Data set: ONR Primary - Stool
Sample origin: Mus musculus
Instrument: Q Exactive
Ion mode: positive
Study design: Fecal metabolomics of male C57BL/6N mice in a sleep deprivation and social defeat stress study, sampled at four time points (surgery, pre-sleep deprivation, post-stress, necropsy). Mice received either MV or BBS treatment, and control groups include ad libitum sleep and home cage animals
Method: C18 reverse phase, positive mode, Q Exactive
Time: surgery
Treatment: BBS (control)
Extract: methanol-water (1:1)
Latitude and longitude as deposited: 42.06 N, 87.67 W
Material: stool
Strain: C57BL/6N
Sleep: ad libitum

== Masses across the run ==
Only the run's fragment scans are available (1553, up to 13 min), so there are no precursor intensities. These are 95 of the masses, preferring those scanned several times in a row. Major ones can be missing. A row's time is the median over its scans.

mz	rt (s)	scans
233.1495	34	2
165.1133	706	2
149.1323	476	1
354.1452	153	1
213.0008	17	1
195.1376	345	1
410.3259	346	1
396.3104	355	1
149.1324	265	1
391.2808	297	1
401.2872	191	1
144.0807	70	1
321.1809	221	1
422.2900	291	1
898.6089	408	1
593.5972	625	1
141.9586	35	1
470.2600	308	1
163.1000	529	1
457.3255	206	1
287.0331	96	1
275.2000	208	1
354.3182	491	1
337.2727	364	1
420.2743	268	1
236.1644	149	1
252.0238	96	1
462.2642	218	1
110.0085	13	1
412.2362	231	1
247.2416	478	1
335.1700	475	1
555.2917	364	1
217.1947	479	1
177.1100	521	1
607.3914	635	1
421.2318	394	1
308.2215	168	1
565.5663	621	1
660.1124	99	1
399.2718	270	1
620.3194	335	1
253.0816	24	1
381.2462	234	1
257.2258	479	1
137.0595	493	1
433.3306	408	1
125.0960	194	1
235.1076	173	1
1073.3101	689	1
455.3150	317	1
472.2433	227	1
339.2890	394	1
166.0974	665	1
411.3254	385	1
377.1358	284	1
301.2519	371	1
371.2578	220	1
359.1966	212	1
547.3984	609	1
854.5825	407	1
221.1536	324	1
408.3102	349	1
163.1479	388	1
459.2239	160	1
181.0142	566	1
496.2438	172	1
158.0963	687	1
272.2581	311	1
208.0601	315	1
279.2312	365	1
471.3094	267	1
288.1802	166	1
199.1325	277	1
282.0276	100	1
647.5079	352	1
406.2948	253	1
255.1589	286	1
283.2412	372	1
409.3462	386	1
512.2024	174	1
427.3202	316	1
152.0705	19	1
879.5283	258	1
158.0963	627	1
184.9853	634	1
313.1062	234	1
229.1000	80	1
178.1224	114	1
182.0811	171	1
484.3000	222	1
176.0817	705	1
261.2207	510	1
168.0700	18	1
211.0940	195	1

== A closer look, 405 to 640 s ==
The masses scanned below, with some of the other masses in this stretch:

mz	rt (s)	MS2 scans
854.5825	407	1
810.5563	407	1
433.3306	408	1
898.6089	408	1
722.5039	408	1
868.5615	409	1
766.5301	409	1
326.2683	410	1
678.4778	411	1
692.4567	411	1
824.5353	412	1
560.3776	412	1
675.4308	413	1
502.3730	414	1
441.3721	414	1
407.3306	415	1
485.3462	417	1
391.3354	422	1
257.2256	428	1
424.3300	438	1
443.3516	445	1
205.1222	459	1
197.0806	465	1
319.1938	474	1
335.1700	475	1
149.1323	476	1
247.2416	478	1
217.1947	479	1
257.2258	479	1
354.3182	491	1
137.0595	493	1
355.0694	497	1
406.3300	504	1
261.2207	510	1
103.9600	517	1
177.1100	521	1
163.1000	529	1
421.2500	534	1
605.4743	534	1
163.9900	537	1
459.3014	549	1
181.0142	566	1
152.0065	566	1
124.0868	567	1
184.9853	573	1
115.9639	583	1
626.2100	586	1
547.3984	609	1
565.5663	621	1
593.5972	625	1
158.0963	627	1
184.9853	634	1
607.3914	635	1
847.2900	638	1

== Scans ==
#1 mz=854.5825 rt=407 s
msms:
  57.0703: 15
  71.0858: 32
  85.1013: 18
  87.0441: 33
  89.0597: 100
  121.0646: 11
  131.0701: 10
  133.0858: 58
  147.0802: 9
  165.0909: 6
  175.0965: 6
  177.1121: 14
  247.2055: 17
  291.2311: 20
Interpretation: Tentatively CCCCCCCCCc1ccc(OCCOCCOCCOCCOCCOCCOCCOCCOCCOCCOCCOCCOCCOCCO)cc1 or a related isomer (C43H80O15, [M+NH4]+).
Candidates for C43H80O15 [M+NH4]+, with the chance of each: CCCCCCCCCc1ccc(OCCOCCOCCOCCOCCOCCOCCOCCOCCOCCOCCOCCOCCOCCO)cc1 33% | CCC(C)CCC(CC)c1ccc(OCCOCCOCCOCCOCCOCCOCCOCCOCCOCCOCCOCCOCCOCCO)cc1 6% | CCCCCCC(C)(C)c1ccc(OCCOCCOCCOCCOCCOCCOCCOCCOCCOCCOCCOCCOCCOCCO)cc1 4% | none of these 57%
Annotated peaks: 291.2311 = C19H31O2+ | 247.2055 = C17H27O+ | 177.1121 = C8H17O4+ | 175.0965 = C8H15O4+ | 165.0909 = C10H13O2+ | 147.0802 = C10H11O+ | 133.0858 = C6H13O3+ | 131.0701 = C6H11O3+ | 121.0646 = C8H9O+ | 89.0597 = C4H9O2+ | 87.0441 = C4H7O2+ | 85.1013 = C6H13+ | 71.0858 = C5H11+ | 57.0703 = C4H9+

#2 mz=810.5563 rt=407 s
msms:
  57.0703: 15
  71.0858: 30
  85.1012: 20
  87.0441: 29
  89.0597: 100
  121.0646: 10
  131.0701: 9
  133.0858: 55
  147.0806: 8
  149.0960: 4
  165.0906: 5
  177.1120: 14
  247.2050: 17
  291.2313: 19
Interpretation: Tentatively CCCCCCCCCc1ccc(OCCOCCOCCOCCOCCOCCOCCOCCOCCOCCOCCOCCOCCO)cc1 or a related isomer (C41H76O14, [M+NH4]+).
Candidates for C41H76O14 [M+NH4]+, with the chance of each: CCCCCCCCCc1ccc(OCCOCCOCCOCCOCCOCCOCCOCCOCCOCCOCCOCCOCCO)cc1 23% | CCCCCCC(C)(C)c1ccc(OCCOCCOCCOCCOCCOCCOCCOCCOCCOCCOCCOCCOCCO)cc1 5% | CCC(C)CCC(CC)c1ccc(OCCOCCOCCOCCOCCOCCOCCOCCOCCOCCOCCOCCOCCO)cc1 5% | CCCCCC(C)(CC)c1ccc(OCCOCCOCCOCCOCCOCCOCCOCCOCCOCCOCCOCCOCCO)cc1 3% | none of these 64%
Annotated peaks: 291.2313 = C19H31O2+ | 247.2050 = C17H27O+ | 177.1120 = C8H17O4+ | 165.0906 = C10H13O2+ | 147.0806 = C10H11O+ | 133.0858 = C6H13O3+ | 131.0701 = C6H11O3+ | 121.0646 = C8H9O+ | 89.0597 = C4H9O2+ | 87.0441 = C4H7O2+ | 85.1012 = C6H13+ | 71.0858 = C5H11+ | 57.0703 = C4H9+

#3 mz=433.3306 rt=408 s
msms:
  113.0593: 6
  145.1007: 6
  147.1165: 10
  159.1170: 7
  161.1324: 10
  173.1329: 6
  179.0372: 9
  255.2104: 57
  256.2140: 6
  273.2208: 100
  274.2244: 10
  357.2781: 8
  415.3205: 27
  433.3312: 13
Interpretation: Tentatively Barbourgenin, CC1C2C(CC3C4CCC5CC(O)CCC5(C)C4CCC32C)OC12CCC(CO)CO2 or a related isomer (C27H44O4, [M+H]+).
Annotated peaks: 433.3312 = C27H45O4+ precursor | 415.3205 = C27H43O3+ | 357.2781 = C24H37O2+ | 273.2208 = C19H29O+ | 255.2104 = C19H27+ | 173.1329 = C13H17+ | 161.1324 = C12H17+ | 159.1170 = C12H15+ | 147.1165 = C11H15+ | 145.1007 = C11H13+ | 113.0593 = C6H9O2+

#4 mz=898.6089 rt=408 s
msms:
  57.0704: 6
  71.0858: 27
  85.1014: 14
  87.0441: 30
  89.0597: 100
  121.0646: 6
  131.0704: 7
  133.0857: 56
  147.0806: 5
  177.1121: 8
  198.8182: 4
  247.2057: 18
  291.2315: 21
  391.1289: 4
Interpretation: Tentatively CCCCCCCCCc1ccc(OCCOCCOCCOCCOCCOCCOCCOCCOCCOCCOCCOCCOCCOCCOCCO)cc1 or a related isomer (C45H84O16, [M+NH4]+). Class: Phenol ethers.
Candidates for C45H84O16 [M+NH4]+, with the chance of each: CCCCCCCCCc1ccc(OCCOCCOCCOCCOCCOCCOCCOCCOCCOCCOCCOCCOCCOCCOCCO)cc1 38% | CCCCCCCCCc1ccccc1OCCOCCOCCOCCOCCOCCOCCOCCOCCOCCOCCOCCOCCOCCOCCO 6% | CCC(C)CCC(CC)c1ccc(OCCOCCOCCOCCOCCOCCOCCOCCOCCOCCOCCOCCOCCOCCOCCO)cc1 4% | CCCCCCC(C)(C)c1ccc(OCCOCCOCCOCCOCCOCCOCCOCCOCCOCCOCCOCCOCCOCCOCCO)cc1 4% | CCCCCC(C)(CC)c1ccc(OCCOCCOCCOCCOCCOCCOCCOCCOCCOCCOCCOCCOCCOCCOCCO)cc1 3% | none of these 45%
Annotated peaks: 291.2315 = C19H31O2+ | 247.2057 = C17H27O+ | 177.1121 = C8H17O4+ | 147.0806 = C10H11O+ | 133.0857 = C6H13O3+ | 131.0704 = C6H11O3+ | 121.0646 = C8H9O+ | 89.0597 = C4H9O2+ | 87.0441 = C4H7O2+ | 85.1014 = C6H13+ | 71.0858 = C5H11+ | 57.0704 = C4H9+

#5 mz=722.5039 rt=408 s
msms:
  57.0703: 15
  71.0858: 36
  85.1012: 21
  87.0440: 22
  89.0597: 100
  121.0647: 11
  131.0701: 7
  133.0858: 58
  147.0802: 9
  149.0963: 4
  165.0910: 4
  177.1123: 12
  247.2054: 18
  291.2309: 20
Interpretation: Tentatively CCCCCCCCCc1ccc(OCCOCCOCCOCCOCCOCCOCCOCCOCCOCCOCCO)cc1 or a related isomer (C37H68O12, [M+NH4]+).
Candidates for C37H68O12 [M+NH4]+, with the chance of each: CCCCCCCCCc1ccc(OCCOCCOCCOCCOCCOCCOCCOCCOCCOCCOCCO)cc1 37% | CCCCCCC(C)(C)c1ccc(OCCOCCOCCOCCOCCOCCOCCOCCOCCOCCOCCO)cc1 11% | CCC(C)CCC(CC)c1ccc(OCCOCCOCCOCCOCCOCCOCCOCCOCCOCCOCCO)cc1 6% | none of these 46%
Annotated peaks: 291.2309 = C19H31O2+ | 247.2054 = C17H27O+ | 177.1123 = C8H17O4+ | 165.0910 = C10H13O2+ | 149.0963 = C10H13O+ | 147.0802 = C10H11O+ | 133.0858 = C6H13O3+ | 131.0701 = C6H11O3+ | 121.0647 = C8H9O+ | 89.0597 = C4H9O2+ | 87.0440 = C4H7O2+ | 85.1012 = C6H13+ | 71.0858 = C5H11+ | 57.0703 = C4H9+

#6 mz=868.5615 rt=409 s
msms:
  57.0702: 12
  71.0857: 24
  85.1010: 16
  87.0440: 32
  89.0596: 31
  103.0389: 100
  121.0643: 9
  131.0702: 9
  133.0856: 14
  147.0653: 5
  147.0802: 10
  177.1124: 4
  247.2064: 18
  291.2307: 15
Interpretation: [M+NH4]+ of C43H78O16; best candidate, uncertain: CCCCCCCCCc1ccc(OCCOCCOCCOCCOCCOCCOCCOCCOCCOCCOCCOCCOCCOCC(=O)O)cc1.
Candidates for C43H78O16 [M+NH4]+, with the chance of each: CCCCCCCCCc1ccc(OCCOCCOCCOCCOCCOCCOCCOCCOCCOCCOCCOCCOCCOCC(=O)O)cc1 63% | CCC(C)CCC(CC)c1ccc(OCCOCCOCCOCCOCCOCCOCCOCCOCCOCCOCCOCCOCCOCC(=O)O)cc1 7% | none of these 30%
Annotated peaks: 291.2307 = C19H31O2+ | 247.2064 = C17H27O+ | 147.0802 = C10H11O+ | 147.0653 = C6H11O4+ | 133.0856 = C6H13O3+ | 131.0702 = C6H11O3+ | 121.0643 = C8H9O+ | 103.0389 = C4H7O3+ | 89.0596 = C4H9O2+ | 87.0440 = C4H7O2+ | 85.1010 = C6H13+ | 71.0857 = C5H11+ | 57.0702 = C4H9+

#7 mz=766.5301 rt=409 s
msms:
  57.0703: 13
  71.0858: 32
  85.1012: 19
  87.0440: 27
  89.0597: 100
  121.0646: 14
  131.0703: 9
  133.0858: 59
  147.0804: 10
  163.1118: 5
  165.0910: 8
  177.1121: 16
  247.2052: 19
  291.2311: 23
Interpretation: Tentatively CCCCCCCCCc1ccc(OCCOCCOCCOCCOCCOCCOCCOCCOCCOCCOCCOCCO)cc1 or a related isomer (C39H72O13, [M+NH4]+).
Candidates for C39H72O13 [M+NH4]+, with the chance of each: CCCCCCCCCc1ccc(OCCOCCOCCOCCOCCOCCOCCOCCOCCOCCOCCOCCO)cc1 33% | CCCCCCC(C)(C)c1ccc(OCCOCCOCCOCCOCCOCCOCCOCCOCCOCCOCCOCCO)cc1 4% | none of these 63%
Annotated peaks: 291.2311 = C19H31O2+ | 247.2052 = C17H27O+ | 177.1121 = C8H17O4+ | 165.0910 = C10H13O2+ | 163.1118 = C11H15O+ | 147.0804 = C10H11O+ | 133.0858 = C6H13O3+ | 131.0703 = C6H11O3+ | 121.0646 = C8H9O+ | 89.0597 = C4H9O2+ | 87.0440 = C4H7O2+ | 85.1012 = C6H13+ | 71.0858 = C5H11+ | 57.0703 = C4H9+

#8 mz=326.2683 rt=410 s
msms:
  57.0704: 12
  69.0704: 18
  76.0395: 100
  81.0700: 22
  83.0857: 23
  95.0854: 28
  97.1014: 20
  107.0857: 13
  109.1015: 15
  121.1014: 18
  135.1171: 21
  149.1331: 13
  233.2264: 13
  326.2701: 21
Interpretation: Probably FA 17:1 amide of glycine, C19H35NO3, as [M+H]+.
Annotated peaks: 326.2701 = C19H36NO3+ precursor | 233.2264 = C17H29+ | 149.1331 = C11H17+ | 135.1171 = C10H15+ | 121.1014 = C9H13+ | 109.1015 = C8H13+ | 107.0857 = C8H11+ | 97.1014 = C7H13+ | 95.0854 = C7H11+ | 83.0857 = C6H11+ | 81.0700 = C6H9+ | 76.0395 = C2H6NO2+ | 69.0704 = C5H9+ | 57.0704 = C4H9+

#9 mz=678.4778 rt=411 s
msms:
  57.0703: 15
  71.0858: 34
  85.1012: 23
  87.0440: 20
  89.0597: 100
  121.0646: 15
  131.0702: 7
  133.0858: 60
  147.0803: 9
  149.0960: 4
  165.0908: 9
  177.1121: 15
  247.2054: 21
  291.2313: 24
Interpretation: Tentatively CCCCCCCCCc1ccc(OCCOCCOCCOCCOCCOCCOCCOCCOCCOCCO)cc1 or a related isomer (C35H64O11, [M+NH4]+).
Candidates for C35H64O11 [M+NH4]+, with the chance of each: CCCCCCCCCc1ccc(OCCOCCOCCOCCOCCOCCOCCOCCOCCOCCO)cc1 18% | CCCCCCC(C)(C)c1ccc(OCCOCCOCCOCCOCCOCCOCCOCCOCCOCCO)cc1 14% | CC(C)CC(C)CC(C)c1ccc(OCCOCCOCCOCCOCCOCCOCCOCCOCCOCCO)cc1 6% | none of these 62%
Annotated peaks: 291.2313 = C19H31O2+ | 247.2054 = C17H27O+ | 177.1121 = C8H17O4+ | 165.0908 = C10H13O2+ | 149.0960 = C10H13O+ | 147.0803 = C10H11O+ | 133.0858 = C6H13O3+ | 131.0702 = C6H11O3+ | 121.0646 = C8H9O+ | 89.0597 = C4H9O2+ | 87.0440 = C4H7O2+ | 85.1012 = C6H13+ | 71.0858 = C5H11+ | 57.0703 = C4H9+

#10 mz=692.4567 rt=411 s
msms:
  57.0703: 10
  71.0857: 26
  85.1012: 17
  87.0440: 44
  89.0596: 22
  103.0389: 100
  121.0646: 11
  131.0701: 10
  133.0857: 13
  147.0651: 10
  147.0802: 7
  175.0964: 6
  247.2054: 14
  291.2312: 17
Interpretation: Tentatively CCCCCCCCCc1ccc(OCCOCCOCCOCCOCCOCCOCCOCCOCCOCC(=O)O)cc1 or a related isomer (C35H62O12, [M+NH4]+).
Candidates for C35H62O12 [M+NH4]+, with the chance of each: CCCCCCCCCc1ccc(OCCOCCOCCOCCOCCOCCOCCOCCOCCOCC(=O)O)cc1 42% | CCC(C)CCC(CC)c1ccc(OCCOCCOCCOCCOCCOCCOCCOCCOCCOCC(=O)O)cc1 6% | none of these 52%
Annotated peaks: 291.2312 = C19H31O2+ | 247.2054 = C17H27O+ | 175.0964 = C8H15O4+ | 147.0802 = C10H11O+ | 147.0651 = C6H11O4+ | 133.0857 = C6H13O3+ | 131.0701 = C6H11O3+ | 121.0646 = C8H9O+ | 103.0389 = C4H7O3+ | 89.0596 = C4H9O2+ | 87.0440 = C4H7O2+ | 85.1012 = C6H13+ | 71.0857 = C5H11+ | 57.0703 = C4H9+

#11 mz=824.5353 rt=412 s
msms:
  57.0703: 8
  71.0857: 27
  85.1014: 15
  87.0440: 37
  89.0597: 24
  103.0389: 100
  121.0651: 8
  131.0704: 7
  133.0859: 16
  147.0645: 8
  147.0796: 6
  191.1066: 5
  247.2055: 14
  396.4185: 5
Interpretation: [M+NH4]+ of C41H74O15; best candidate, uncertain: CCCCCCCCCc1ccc(OCCOCCOCCOCCOCCOCCOCCOCCOCCOCCOCCOCCOCC(=O)O)cc1.
Candidates for C41H74O15 [M+NH4]+, with the chance of each: CCCCCCCCCc1ccc(OCCOCCOCCOCCOCCOCCOCCOCCOCCOCCOCCOCCOCC(=O)O)cc1 63% | CCC(C)CCC(CC)c1ccc(OCCOCCOCCOCCOCCOCCOCCOCCOCCOCCOCCOCCOCC(=O)O)cc1 6% | CCCCCCCCc1ccc(OCCOCCOCCOCCOCCOCCOCCOCCOCCOCCOCCOCCOCC(=O)OC)cc1 3% | none of these 28%
Annotated peaks: 396.4185 = C26H54NO+ | 247.2055 = C17H27O+ | 191.1066 = C12H15O2+ | 147.0796 = C10H11O+ | 147.0645 = C6H11O4+ | 133.0859 = C6H13O3+ | 131.0704 = C6H11O3+ | 121.0651 = C8H9O+ | 103.0389 = C4H7O3+ | 89.0597 = C4H9O2+ | 87.0440 = C4H7O2+ | 85.1014 = C6H13+ | 71.0857 = C5H11+ | 57.0703 = C4H9+

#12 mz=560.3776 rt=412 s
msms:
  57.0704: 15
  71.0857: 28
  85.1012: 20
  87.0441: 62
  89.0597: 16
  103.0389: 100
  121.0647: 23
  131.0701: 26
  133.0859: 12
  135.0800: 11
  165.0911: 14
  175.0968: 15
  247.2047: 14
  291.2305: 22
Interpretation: Tentatively CCCCCCCCCc1ccc(OCCOCCOCCOCCOCCOCCOCC(=O)O)cc1 or a related isomer (C29H50O9, [M+NH4]+).
Candidates for C29H50O9 [M+NH4]+, with the chance of each: CCCCCCCCCc1ccc(OCCOCCOCCOCCOCCOCCOCC(=O)O)cc1 36% | CCC(C)CCC(CC)c1ccc(OCCOCCOCCOCCOCCOCCOCC(=O)O)cc1 8% | none of these 56%
Annotated peaks: 291.2305 = C19H31O2+ | 247.2047 = C17H27O+ | 175.0968 = C8H15O4+ | 165.0911 = C10H13O2+ | 135.0800 = C9H11O+ | 133.0859 = C6H13O3+ | 131.0701 = C6H11O3+ | 121.0647 = C8H9O+ | 103.0389 = C4H7O3+ | 89.0597 = C4H9O2+ | 87.0441 = C4H7O2+ | 85.1012 = C6H13+ | 71.0857 = C5H11+ | 57.0704 = C4H9+

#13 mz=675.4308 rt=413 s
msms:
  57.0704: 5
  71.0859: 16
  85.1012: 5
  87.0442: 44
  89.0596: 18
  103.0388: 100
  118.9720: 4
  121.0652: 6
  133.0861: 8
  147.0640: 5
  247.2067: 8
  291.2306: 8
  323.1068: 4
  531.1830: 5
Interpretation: Appears at about the same time as scan 10, and the two masses fit one molecule, C35H62O12, as [M+NH4]+ there and [M+H]+ here. [M+H]+ of C35H62O12; best candidate, uncertain: CCCCCCCCCc1ccc(OCCOCCOCCOCCOCCOCCOCCOCCOCCOCC(=O)O)cc1.
Candidates for C35H62O12 [M+H]+, with the chance of each: CCCCCCCCCc1ccc(OCCOCCOCCOCCOCCOCCOCCOCCOCCOCC(=O)O)cc1 59% | CCC(C)CCC(CC)c1ccc(OCCOCCOCCOCCOCCOCCOCCOCCOCCOCC(=O)O)cc1 4% | none of these 37%
Annotated peaks: 291.2306 = C19H31O2+ | 133.0861 = C6H13O3+ | 121.0652 = C8H9O+ | 103.0388 = C4H7O3+ | 89.0596 = C4H9O2+ | 87.0442 = C4H7O2+ | 85.1012 = C6H13+ | 71.0859 = C5H11+ | 57.0704 = C4H9+

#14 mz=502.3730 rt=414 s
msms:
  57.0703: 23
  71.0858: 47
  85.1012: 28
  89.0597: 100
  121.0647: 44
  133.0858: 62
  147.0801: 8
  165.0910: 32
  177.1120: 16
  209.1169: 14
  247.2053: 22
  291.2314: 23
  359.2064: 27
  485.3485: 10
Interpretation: Ion formula C27H52NO7+; adduct and structure open.
Annotated peaks: 485.3485 = C27H49O7+ | 359.2064 = C18H31O7+ | 247.2053 = C17H27O+ | 209.1169 = C12H17O3+ | 165.0910 = C10H13O2+ | 147.0801 = C10H11O+ | 121.0647 = C8H9O+ | 85.1012 = C6H13+ | 71.0858 = C5H11+ | 57.0703 = C4H9+

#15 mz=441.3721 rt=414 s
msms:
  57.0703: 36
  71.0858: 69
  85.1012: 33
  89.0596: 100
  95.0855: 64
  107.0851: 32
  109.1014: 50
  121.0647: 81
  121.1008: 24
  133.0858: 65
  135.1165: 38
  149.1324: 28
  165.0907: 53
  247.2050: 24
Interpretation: Ion formula C30H49O2+; adduct and structure open.
Annotated peaks: 247.2050 = C17H27O+ | 165.0907 = C10H13O2+ | 149.1324 = C11H17+ | 135.1165 = C10H15+ | 121.1008 = C9H13+ | 121.0647 = C8H9O+ | 109.1014 = C8H13+ | 107.0851 = C8H11+ | 95.0855 = C7H11+ | 85.1012 = C6H13+ | 71.0858 = C5H11+ | 57.0703 = C4H9+

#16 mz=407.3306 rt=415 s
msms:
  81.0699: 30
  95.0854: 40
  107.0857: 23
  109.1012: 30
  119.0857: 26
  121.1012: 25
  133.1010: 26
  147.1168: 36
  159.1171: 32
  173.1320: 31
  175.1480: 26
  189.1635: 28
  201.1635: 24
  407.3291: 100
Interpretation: Ion formula C29H43O+; adduct and structure open.
Annotated peaks: 407.3291 = C29H43O+ precursor | 201.1635 = C15H21+ | 189.1635 = C14H21+ | 175.1480 = C13H19+ | 173.1320 = C13H17+ | 159.1171 = C12H15+ | 147.1168 = C11H15+ | 133.1010 = C10H13+ | 121.1012 = C9H13+ | 119.0857 = C9H11+ | 109.1012 = C8H13+ | 107.0857 = C8H11+ | 95.0854 = C7H11+ | 81.0699 = C6H9+

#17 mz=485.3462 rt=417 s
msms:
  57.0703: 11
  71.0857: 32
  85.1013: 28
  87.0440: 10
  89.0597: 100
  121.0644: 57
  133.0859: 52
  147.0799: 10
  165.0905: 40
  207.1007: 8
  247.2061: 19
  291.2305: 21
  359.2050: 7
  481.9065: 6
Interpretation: Tentatively CCCCCCCCCc1ccc(OCCOCCOCCOCCOCCOCCO)cc1 or a related isomer (C27H48O7, [M+H]+).
Candidates for C27H48O7 [M+H]+, with the chance of each: CCCCCCCCCc1ccc(OCCOCCOCCOCCOCCOCCO)cc1 12% | CCCCCCC(C)(C)c1ccc(OCCOCCOCCOCCOCCOCCO)cc1 12% | none of these 76%
Annotated peaks: 359.2050 = C18H31O7+ | 291.2305 = C19H31O2+ | 247.2061 = C17H27O+ | 207.1007 = C12H15O3+ | 165.0905 = C10H13O2+ | 147.0799 = C10H11O+ | 121.0644 = C8H9O+ | 87.0440 = C4H7O2+ | 85.1013 = C6H13+ | 71.0857 = C5H11+ | 57.0703 = C4H9+

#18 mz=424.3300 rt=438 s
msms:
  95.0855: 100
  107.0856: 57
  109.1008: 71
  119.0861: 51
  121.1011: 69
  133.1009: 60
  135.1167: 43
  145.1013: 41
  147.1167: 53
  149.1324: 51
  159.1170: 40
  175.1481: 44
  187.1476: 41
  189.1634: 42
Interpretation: By mass alone: 159.1170 C12H15+, 149.1324 C11H17+, 147.1167 C11H15+, 145.1013 C11H13+, 135.1167 C10H15+, 133.1009 C10H13+, 121.1011 C9H13+, 119.0861 C9H11+, 109.1008 C8H13+, 107.0856 C8H11+, 95.0855 C7H11+.

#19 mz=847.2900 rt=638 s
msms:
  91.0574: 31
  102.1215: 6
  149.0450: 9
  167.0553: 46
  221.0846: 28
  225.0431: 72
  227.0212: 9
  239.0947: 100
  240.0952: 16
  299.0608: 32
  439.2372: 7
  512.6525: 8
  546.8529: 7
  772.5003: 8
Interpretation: Likely siloxane background ion.

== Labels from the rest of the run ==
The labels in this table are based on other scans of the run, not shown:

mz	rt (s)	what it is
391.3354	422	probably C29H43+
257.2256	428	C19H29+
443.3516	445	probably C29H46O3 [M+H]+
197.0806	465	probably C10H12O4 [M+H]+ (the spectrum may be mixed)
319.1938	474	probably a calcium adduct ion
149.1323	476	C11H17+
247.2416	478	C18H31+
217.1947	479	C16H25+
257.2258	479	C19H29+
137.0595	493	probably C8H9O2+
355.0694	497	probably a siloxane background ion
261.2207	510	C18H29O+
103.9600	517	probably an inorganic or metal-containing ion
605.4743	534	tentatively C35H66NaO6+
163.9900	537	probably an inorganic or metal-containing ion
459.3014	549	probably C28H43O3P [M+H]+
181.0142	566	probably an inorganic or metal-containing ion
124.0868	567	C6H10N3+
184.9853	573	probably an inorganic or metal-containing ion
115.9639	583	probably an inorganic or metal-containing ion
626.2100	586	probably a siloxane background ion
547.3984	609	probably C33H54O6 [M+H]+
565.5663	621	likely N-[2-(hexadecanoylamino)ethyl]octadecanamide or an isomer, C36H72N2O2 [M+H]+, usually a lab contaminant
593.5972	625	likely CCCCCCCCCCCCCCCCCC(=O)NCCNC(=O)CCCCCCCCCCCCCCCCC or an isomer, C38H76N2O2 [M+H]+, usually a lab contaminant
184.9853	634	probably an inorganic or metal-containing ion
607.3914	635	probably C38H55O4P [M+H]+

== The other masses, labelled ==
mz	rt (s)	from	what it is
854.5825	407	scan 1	tentatively CCCCCCCCCc1ccc(OCCOCCOCCOCCOCCOCCOCCOCCOCCOCCOCCOCCOCCOCCO)cc1 or an isomer, C43H80O15 [M+NH4]+, usually a lab contaminant
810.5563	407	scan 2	tentatively CCCCCCCCCc1ccc(OCCOCCOCCOCCOCCOCCOCCOCCOCCOCCOCCOCCOCCO)cc1 or an isomer, C41H76O14 [M+NH4]+, usually a lab contaminant
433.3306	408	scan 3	tentatively Barbourgenin or an isomer, C27H44O4 [M+H]+
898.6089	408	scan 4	tentatively CCCCCCCCCc1ccc(OCCOCCOCCOCCOCCOCCOCCOCCOCCOCCOCCOCCOCCOCCOCCO)cc1 or an isomer, C45H84O16 [M+NH4]+, usually a lab contaminant
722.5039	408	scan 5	tentatively CCCCCCCCCc1ccc(OCCOCCOCCOCCOCCOCCOCCOCCOCCOCCOCCO)cc1 or an isomer, C37H68O12 [M+NH4]+, usually a lab contaminant
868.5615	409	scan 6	tentatively CCCCCCCCCc1ccc(OCCOCCOCCOCCOCCOCCOCCOCCOCCOCCOCCOCCOCCOCC(=O)O)cc1, C43H78O16 [M+NH4]+, usually a lab contaminant
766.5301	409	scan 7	tentatively CCCCCCCCCc1ccc(OCCOCCOCCOCCOCCOCCOCCOCCOCCOCCOCCOCCO)cc1 or an isomer, C39H72O13 [M+NH4]+, usually a lab contaminant
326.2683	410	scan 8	likely FA 17:1 amide of glycine, C19H35NO3 [M+H]+
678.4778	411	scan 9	tentatively CCCCCCCCCc1ccc(OCCOCCOCCOCCOCCOCCOCCOCCOCCOCCO)cc1 or an isomer, C35H64O11 [M+NH4]+, usually a lab contaminant
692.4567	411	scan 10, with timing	probably [M+NH4]+ of the molecule that gives 675.4308 (C35H62O12), usually a lab contaminant
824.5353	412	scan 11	tentatively CCCCCCCCCc1ccc(OCCOCCOCCOCCOCCOCCOCCOCCOCCOCCOCCOCCOCC(=O)O)cc1, C41H74O15 [M+NH4]+, usually a lab contaminant
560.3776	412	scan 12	tentatively CCCCCCCCCc1ccc(OCCOCCOCCOCCOCCOCCOCC(=O)O)cc1 or an isomer, C29H50O9 [M+NH4]+, usually a lab contaminant
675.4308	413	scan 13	tentatively CCCCCCCCCc1ccc(OCCOCCOCCOCCOCCOCCOCCOCCOCCOCC(=O)O)cc1, C35H62O12 [M+H]+, usually a lab contaminant
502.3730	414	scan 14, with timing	probably [M+NH4]+ of the molecule that gives 485.3462 (tentatively CCCCCCCCCc1ccc(OCCOCCOCCOCCOCCOCCO)cc1 or an isomer), usually a lab contaminant
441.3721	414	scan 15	C30H49O2+
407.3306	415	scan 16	C29H43O+
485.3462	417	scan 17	tentatively CCCCCCCCCc1ccc(OCCOCCOCCOCCOCCOCCO)cc1 or an isomer, C27H48O7 [M+H]+, usually a lab contaminant
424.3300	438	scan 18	unassigned
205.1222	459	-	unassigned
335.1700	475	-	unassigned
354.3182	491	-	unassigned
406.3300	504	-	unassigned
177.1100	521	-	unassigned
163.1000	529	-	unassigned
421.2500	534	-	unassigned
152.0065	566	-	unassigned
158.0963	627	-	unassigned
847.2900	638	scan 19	probably a siloxane background ion

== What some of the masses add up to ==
- At 413 s, 2 masses probably come from one molecule, tentatively CCCCCCCCCc1ccc(OCCOCCOCCOCCOCCOCCOCCOCCOCCOCC(=O)O)cc1 (C35H62O12), usually a lab contaminant: 675.4308 [M+H]+ and 692.4567 [M+NH4]+.
- At 417 s, 2 masses probably come from one molecule, tentatively CCCCCCCCCc1ccc(OCCOCCOCCOCCOCCOCCO)cc1 or an isomer (C27H48O7), usually a lab contaminant: 485.3462 [M+H]+ and 502.3730 [M+NH4]+.